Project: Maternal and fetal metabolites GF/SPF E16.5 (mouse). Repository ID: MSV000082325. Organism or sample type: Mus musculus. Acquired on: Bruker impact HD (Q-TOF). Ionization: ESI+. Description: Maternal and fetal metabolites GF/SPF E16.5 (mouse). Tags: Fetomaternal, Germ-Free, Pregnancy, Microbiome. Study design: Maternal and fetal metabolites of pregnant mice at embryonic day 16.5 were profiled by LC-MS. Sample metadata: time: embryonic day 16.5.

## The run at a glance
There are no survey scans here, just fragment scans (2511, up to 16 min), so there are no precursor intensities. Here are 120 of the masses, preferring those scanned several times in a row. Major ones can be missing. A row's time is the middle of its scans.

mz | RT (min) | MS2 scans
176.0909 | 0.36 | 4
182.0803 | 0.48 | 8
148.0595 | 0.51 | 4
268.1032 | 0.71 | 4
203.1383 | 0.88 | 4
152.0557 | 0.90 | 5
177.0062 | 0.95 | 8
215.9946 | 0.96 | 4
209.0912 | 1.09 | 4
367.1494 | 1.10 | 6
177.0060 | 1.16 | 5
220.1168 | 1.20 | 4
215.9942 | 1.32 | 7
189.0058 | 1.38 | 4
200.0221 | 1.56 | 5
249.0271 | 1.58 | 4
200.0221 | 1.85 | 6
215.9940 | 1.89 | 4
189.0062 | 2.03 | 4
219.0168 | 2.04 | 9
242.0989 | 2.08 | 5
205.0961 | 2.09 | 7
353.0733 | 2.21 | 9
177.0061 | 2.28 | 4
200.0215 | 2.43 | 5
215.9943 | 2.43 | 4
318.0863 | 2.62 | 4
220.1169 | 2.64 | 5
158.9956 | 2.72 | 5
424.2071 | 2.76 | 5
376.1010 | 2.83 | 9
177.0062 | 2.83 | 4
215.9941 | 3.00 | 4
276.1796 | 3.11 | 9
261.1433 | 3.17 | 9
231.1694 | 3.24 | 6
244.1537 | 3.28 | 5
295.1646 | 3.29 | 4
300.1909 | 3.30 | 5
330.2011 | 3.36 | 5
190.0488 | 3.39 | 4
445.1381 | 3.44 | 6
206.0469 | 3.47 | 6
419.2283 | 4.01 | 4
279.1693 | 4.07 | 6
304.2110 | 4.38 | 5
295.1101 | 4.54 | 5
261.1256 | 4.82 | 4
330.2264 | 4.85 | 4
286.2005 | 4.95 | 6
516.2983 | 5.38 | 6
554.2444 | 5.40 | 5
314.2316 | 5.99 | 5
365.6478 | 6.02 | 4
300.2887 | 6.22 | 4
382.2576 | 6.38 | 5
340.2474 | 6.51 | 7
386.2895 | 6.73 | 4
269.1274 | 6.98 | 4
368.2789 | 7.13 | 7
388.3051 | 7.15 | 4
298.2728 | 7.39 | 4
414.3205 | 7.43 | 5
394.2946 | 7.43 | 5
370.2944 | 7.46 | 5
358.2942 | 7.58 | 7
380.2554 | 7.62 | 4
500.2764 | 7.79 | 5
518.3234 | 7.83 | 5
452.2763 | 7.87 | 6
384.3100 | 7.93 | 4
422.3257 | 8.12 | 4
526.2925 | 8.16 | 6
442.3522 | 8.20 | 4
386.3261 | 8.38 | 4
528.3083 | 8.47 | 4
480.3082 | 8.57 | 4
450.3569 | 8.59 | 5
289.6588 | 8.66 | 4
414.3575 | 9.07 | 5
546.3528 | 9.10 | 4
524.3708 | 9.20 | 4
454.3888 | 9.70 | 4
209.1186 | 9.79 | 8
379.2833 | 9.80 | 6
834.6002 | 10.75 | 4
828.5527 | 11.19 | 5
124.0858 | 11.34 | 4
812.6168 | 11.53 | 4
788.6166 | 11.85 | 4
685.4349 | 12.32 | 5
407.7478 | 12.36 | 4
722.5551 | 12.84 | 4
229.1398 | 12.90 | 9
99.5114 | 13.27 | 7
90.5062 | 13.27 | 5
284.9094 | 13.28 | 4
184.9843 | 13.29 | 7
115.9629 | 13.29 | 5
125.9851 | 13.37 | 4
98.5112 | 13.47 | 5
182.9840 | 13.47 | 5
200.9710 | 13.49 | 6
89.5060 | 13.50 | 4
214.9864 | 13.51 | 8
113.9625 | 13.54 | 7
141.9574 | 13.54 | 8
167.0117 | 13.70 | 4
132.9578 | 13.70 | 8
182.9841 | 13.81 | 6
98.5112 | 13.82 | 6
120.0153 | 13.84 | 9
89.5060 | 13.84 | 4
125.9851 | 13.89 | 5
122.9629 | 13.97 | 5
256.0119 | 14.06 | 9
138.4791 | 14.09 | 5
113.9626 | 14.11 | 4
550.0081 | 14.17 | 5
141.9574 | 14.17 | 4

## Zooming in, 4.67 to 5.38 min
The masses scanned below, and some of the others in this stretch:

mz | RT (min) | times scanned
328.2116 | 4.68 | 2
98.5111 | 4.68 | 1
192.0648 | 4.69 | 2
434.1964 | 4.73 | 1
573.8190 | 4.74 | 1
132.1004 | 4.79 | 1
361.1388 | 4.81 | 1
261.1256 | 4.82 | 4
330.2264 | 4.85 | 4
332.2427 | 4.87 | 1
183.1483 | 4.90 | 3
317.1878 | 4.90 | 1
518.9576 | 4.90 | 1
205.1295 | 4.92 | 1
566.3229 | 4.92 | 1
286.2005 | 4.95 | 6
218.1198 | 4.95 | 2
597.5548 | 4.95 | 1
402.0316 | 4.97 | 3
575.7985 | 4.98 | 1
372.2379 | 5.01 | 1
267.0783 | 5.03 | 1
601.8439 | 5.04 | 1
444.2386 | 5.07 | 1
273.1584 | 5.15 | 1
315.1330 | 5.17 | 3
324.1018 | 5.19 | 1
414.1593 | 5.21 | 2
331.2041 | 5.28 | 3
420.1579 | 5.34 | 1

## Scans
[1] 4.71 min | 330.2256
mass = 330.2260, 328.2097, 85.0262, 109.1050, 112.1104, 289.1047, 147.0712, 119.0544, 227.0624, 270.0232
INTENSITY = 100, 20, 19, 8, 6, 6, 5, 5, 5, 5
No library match. No formula scored well. Low-mass fragments fit 112.1104 C7H14N+.

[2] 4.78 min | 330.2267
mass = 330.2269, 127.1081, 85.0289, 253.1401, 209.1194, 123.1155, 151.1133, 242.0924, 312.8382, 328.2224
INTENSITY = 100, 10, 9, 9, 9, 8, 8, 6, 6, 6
The ion is C17H32NO5+. This scan alone may not settle the call.

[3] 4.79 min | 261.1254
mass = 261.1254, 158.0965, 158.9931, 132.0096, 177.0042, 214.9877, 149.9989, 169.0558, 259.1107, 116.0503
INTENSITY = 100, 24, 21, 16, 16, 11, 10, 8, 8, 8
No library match. No formula scored well.

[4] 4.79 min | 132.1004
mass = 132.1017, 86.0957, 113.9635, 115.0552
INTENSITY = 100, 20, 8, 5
Best ion formula, uncertain: C6H14NO2+. Confidence 0.54.
Candidates for C6H13NO2 [M+H]+, with the chance of each: Isoleucine, CCC(C)C(N)C(=O)O, p=0.11 | none of these, p=0.89
Fragment ions: 132.1017 = precursor | 86.0957 = C5H12N+ (loss of CH2O2)

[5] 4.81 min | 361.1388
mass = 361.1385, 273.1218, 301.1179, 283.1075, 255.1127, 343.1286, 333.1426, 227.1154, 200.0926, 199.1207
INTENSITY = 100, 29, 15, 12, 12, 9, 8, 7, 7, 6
Likely formula C18H20N2O6 ([M+H]+, ion C18H21N2O6+). Confidence 0.84.
Fragment ions: 361.1385 = precursor | 343.1286 = C18H19N2O5+ (loss of H2O) | 333.1426 = C17H21N2O5+ (loss of CO) | 301.1179 = C16H17N2O4+ (loss of C2H4O2) | 283.1075 = C16H15N2O3+ (loss of C2H6O3) | 273.1218 = C15H17N2O3+ (loss of C3H4O3) | 255.1127 = C15H15N2O2+ | 227.1154 = C14H15N2O+ | 199.1207 = C13H15N2+

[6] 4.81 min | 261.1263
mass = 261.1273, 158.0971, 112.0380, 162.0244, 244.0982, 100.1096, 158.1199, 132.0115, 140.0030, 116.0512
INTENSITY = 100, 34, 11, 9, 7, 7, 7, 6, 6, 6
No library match. No formula scored well. Mass differences fit NH3 to 244.0982.

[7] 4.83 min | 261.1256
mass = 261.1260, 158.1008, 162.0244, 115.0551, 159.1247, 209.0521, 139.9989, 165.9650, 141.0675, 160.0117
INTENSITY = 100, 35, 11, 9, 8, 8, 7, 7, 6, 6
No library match. No formula scored well.

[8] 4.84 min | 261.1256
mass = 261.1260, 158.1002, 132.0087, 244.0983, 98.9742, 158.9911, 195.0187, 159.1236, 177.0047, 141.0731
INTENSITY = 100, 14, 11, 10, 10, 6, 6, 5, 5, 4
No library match. No formula scored well. Mass differences fit NH3 to 244.0983.

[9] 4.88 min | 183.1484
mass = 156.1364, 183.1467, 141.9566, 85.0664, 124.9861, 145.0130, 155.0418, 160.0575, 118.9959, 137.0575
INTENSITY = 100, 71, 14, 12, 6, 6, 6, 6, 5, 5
Likely formula C10H18N2O ([M+H]+, ion C10H19N2O+). This scan alone may not settle the call. Confidence 0.91.
Fragment ions: 183.1467 = precursor | 156.1364 = C9H18NO+ (loss of HCN)

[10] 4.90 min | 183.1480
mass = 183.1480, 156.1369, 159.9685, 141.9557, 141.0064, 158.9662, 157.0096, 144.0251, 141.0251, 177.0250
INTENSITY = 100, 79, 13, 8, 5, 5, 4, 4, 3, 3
Likely formula C10H18N2O ([M+H]+, ion C10H19N2O+). This scan alone may not settle the call. Confidence 0.91.
Fragment ions: 183.1480 = precursor | 156.1369 = C9H18NO+ (loss of HCN)

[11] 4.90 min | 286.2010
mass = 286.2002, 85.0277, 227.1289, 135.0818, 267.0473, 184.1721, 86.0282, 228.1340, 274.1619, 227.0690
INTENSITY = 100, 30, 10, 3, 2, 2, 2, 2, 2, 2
The ion is C15H28NO4+. Confidence 1.00.
Fragment ions: 286.2002 = precursor | 85.0277 = C4H5O2+

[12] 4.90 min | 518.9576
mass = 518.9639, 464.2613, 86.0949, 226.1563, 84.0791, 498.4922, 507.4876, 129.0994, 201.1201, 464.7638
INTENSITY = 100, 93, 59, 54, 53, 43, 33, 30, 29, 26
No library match. No formula scored well. Low-mass fragments fit 86.0949 C5H12N+, 84.0791 C5H10N+. Often a marker: 86.0949 (leucine or isoleucine immonium), 84.0791 (lysine or pipecolate immonium); isomers are possible.

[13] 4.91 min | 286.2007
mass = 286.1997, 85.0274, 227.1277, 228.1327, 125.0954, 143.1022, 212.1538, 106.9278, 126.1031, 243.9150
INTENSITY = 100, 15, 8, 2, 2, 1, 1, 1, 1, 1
The ion is C15H28NO4+. Confidence 0.98. Likely class: Fatty Acyls.
Fragment ions: 286.1997 = precursor | 227.1277 = C12H19O4+ (loss of C3H9N) | 125.0954 = C8H13O+ | 85.0274 = C4H5O2+

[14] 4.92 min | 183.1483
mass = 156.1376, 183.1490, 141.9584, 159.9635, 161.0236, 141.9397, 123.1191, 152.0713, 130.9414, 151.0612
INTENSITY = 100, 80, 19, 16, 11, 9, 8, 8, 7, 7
Likely formula C10H18N2O ([M+H]+, ion C10H19N2O+). This scan alone may not settle the call. Confidence 0.92.
Fragment ions: 183.1490 = precursor | 156.1376 = C9H18NO+ (loss of HCN)

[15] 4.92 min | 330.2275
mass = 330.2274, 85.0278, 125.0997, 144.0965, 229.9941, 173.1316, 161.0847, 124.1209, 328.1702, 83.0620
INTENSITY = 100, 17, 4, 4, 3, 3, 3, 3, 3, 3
The ion is C17H32NO5+. This scan alone may not settle the call.

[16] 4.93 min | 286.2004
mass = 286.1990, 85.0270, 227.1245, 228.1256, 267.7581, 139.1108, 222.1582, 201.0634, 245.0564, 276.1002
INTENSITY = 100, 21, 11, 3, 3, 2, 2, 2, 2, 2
The ion is C15H28NO4+. Confidence 0.96. Likely class: Fatty Acyls.
Fragment ions: 286.1990 = precursor | 227.1245 = C12H19O4+ (loss of C3H9N) | 139.1108 = C9H15O+ | 85.0270 = C4H5O2+

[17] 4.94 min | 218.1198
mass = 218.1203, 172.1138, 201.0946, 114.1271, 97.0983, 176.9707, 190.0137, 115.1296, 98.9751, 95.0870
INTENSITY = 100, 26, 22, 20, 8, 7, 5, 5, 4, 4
Best ion formula, uncertain: C10H20NO2S+. This scan alone may not settle the call. Confidence 0.70.
Fragment ions: 218.1203 = precursor | 201.0946 = C10H17O2S+ (loss of NH3) | 172.1138 = C9H18NS+ (loss of CH2O2) | 114.1271 = C7H16N+

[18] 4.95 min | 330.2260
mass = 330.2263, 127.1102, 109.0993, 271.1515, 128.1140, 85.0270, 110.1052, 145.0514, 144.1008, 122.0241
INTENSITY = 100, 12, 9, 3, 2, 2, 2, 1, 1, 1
Likely formula C17H31NO5 ([M+H]+, ion C17H32NO5+). Confidence 0.85.
Fragment ions: 330.2263 = precursor | 271.1515 = C14H23O5+ (loss of C3H9N) | 144.1008 = C7H14NO2+ | 127.1102 = C8H15O+ | 122.0241 = C6H4NO2+ | 109.0993 = C8H13+ | 85.0270 = C4H5O2+

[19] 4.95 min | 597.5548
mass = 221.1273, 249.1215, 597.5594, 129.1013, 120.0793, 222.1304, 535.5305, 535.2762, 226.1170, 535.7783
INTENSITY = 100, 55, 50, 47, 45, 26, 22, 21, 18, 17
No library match. Ranked ion formulas (unconfirmed): C36H73N2O4+ 0.32.

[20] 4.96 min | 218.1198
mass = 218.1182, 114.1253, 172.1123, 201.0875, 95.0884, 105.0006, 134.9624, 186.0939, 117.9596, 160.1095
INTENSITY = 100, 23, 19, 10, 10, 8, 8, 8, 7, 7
Best ion formula, uncertain: C10H20NO2S+. This scan alone may not settle the call.

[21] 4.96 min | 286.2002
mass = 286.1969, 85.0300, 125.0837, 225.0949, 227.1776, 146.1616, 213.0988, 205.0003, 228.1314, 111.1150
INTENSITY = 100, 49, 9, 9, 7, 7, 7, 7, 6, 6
Best ion formula, uncertain: C15H28NO4+.

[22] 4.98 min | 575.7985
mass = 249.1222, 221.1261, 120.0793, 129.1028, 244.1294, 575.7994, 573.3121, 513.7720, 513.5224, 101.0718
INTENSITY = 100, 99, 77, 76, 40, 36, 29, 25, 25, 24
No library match. No formula scored well. Low-mass fragments fit 129.1028 C6H13N2O+.

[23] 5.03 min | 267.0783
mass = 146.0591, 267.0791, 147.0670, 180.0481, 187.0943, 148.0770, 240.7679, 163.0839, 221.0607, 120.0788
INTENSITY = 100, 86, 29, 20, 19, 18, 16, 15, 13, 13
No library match. Ranked ion formulas (unconfirmed): C12H15N2O3S+ 0.28.

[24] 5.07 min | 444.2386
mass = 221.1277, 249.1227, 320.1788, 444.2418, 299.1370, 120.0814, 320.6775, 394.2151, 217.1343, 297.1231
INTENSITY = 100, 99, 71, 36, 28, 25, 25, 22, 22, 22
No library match. No formula scored well.

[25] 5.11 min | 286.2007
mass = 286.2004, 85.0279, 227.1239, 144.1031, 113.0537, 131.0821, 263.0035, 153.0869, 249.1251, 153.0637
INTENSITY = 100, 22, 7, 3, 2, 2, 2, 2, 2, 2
The ion is C15H28NO4+. Confidence 0.98. Likely class: Fatty Acyls.
Fragment ions: 286.2004 = precursor | 85.0279 = C4H5O2+

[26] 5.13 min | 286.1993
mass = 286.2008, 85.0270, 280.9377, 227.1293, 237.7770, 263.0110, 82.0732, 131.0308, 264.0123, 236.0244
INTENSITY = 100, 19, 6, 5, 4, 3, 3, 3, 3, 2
The ion is C15H28NO4+. This scan alone may not settle the call.

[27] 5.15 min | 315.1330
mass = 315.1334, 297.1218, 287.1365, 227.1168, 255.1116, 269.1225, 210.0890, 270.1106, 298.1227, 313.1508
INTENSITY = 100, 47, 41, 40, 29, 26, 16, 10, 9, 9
Likely formula C17H18N2O4 ([M+H]+, ion C17H19N2O4+). Confidence 0.92.
Candidates for C17H18N2O4 [M+H]+, with the chance of each: C=CC1=C(C)C(=O)NC1=Cc1[nH]c(C=O)c(CCC(=O)O)c1C, p=0.18 | C=CC1=C(C)C(=Cc2[nH]c(C=O)c(CCC(=O)O)c2C)NC1=O, p=0.09 | none of these, p=0.73
Fragment ions: 315.1334 = precursor | 297.1218 = C17H17N2O3+ (loss of H2O) | 287.1365 = C16H19N2O3+ (loss of CO) | 270.1106 = C16H16NO3+ (loss of CH3NO) | 255.1116 = C15H15N2O2+ (loss of C2H4O2) | 227.1168 = C14H15N2O+ (loss of C3H4O3) | 210.0890 = C14H12NO+

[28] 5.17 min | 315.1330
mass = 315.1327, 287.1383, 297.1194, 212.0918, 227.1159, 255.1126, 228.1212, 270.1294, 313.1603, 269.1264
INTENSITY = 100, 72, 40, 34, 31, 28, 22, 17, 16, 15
Best ion formula, uncertain: C17H19N2O4+. Confidence 0.87.
Fragment ions: 315.1327 = precursor | 297.1194 = C17H17N2O3+ (loss of H2O) | 287.1383 = C16H19N2O3+ (loss of CO) | 269.1264 = C16H17N2O2+ (loss of CH2O2) | 255.1126 = C15H15N2O2+ (loss of C2H4O2) | 227.1159 = C14H15N2O+ (loss of C3H4O3) | 212.0918 = C10H14NO4+

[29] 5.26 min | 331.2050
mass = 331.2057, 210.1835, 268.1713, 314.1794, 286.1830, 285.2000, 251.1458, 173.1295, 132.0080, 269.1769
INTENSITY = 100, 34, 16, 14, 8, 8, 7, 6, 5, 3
The ion is C16H31N2O3S+. Confidence 0.94. Likely class: Carboxylic acids and derivatives. This scan alone may not settle the call.
Fragment ions: 331.2057 = precursor | 286.1830 = C15H28NO2S+ (loss of CH3NO) | 285.2000 = C15H29N2OS+ (loss of CH2O2) | 268.1713 = C15H26NOS+ (loss of CH5NO2) | 251.1458 = C15H23OS+ | 210.1835 = C13H24NO+

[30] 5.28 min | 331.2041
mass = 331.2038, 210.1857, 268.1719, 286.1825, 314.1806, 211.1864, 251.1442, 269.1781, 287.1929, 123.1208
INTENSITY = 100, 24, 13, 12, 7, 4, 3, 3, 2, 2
The ion is C16H31N2O3S+. Confidence 0.96. Likely class: Carboxylic acids and derivatives.
Fragment ions: 331.2038 = precursor | 286.1825 = C15H28NO2S+ (loss of CH3NO) | 268.1719 = C15H26NOS+ (loss of CH5NO2) | 251.1442 = C15H23OS+ | 210.1857 = C13H24NO+

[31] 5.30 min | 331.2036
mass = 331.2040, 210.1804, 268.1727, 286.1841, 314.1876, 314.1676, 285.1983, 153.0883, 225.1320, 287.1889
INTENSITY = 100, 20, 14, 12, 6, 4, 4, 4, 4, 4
The ion is C16H31N2O3S+. This scan alone may not settle the call.

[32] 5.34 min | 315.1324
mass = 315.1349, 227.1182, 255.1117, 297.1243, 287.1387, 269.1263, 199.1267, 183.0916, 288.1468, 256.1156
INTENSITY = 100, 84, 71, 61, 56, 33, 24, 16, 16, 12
[M+H]+ of C17H18N2O4; a weak lead is C=CC1=C(C)C(=O)NC1=Cc1[nH]c(C=O)c(CCC(=O)O)c1C or something close to it. Confidence 0.51. Likely class: Tetrapyrroles and derivatives.
Candidates for C17H18N2O4 [M+H]+, with the chance of each: C=CC1=C(C)C(=O)NC1=Cc1[nH]c(C=O)c(CCC(=O)O)c1C, p=0.22 | C=CC1=C(C)C(=Cc2[nH]c(C=O)c(CCC(=O)O)c2C)NC1=O, p=0.22 | none of these, p=0.56
Fragment ions: 315.1349 = precursor | 287.1387 = C16H19N2O3+ (loss of CO) | 269.1263 = C16H17N2O2+ (loss of CH2O2) | 255.1117 = C15H15N2O2+ (loss of C2H4O2) | 227.1182 = C14H15N2O+ (loss of C3H4O3) | 183.0916 = C12H11N2+

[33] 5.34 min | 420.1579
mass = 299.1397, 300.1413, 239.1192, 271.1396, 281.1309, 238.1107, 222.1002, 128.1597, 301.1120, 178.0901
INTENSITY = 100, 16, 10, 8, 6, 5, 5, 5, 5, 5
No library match. Ranked ion formulas (unconfirmed): C20H26N3O5S+ 0.31.

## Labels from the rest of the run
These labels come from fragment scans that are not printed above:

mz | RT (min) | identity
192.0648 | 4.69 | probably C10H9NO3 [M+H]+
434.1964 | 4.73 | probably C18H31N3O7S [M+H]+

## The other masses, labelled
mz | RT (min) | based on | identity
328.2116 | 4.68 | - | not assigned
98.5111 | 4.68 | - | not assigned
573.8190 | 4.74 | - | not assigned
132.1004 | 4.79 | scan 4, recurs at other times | tentatively C6H14NO2+ (perhaps background, or a peak's tail)
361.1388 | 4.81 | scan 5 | probably C18H20N2O6 [M+H]+
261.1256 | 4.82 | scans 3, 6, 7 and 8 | not assigned
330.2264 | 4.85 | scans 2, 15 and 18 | probably C17H31NO5 [M+H]+
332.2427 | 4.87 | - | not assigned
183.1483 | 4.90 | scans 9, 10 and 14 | probably C10H18N2O [M+H]+
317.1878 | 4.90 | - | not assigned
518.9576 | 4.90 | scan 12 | not assigned
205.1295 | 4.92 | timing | probably [M+Na]+ of the molecule that gives 183.1483 (C10H18N2O)
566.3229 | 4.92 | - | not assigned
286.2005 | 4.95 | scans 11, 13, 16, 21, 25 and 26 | C15H28NO4+
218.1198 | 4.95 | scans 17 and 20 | tentatively C10H20NO2S+
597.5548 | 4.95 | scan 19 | not assigned
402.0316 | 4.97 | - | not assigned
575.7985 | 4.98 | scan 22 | not assigned
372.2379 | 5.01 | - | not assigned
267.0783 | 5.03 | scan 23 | not assigned
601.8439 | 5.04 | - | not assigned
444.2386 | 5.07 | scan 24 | not assigned
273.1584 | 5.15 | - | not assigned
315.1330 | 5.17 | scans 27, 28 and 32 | tentatively C=CC1=C(C)C(=O)NC1=Cc1[nH]c(C=O)c(CCC(=O)O)c1C or an isomer, C17H18N2O4 [M+H]+
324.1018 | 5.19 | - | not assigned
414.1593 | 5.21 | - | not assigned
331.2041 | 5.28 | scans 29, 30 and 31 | probably C16H31N2O3S+
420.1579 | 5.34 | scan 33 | not assigned

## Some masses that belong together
- At 4.90 min, 2 masses probably come from one molecule, C10H18N2O: 183.1483 [M+H]+ and 205.1295 [M+Na]+.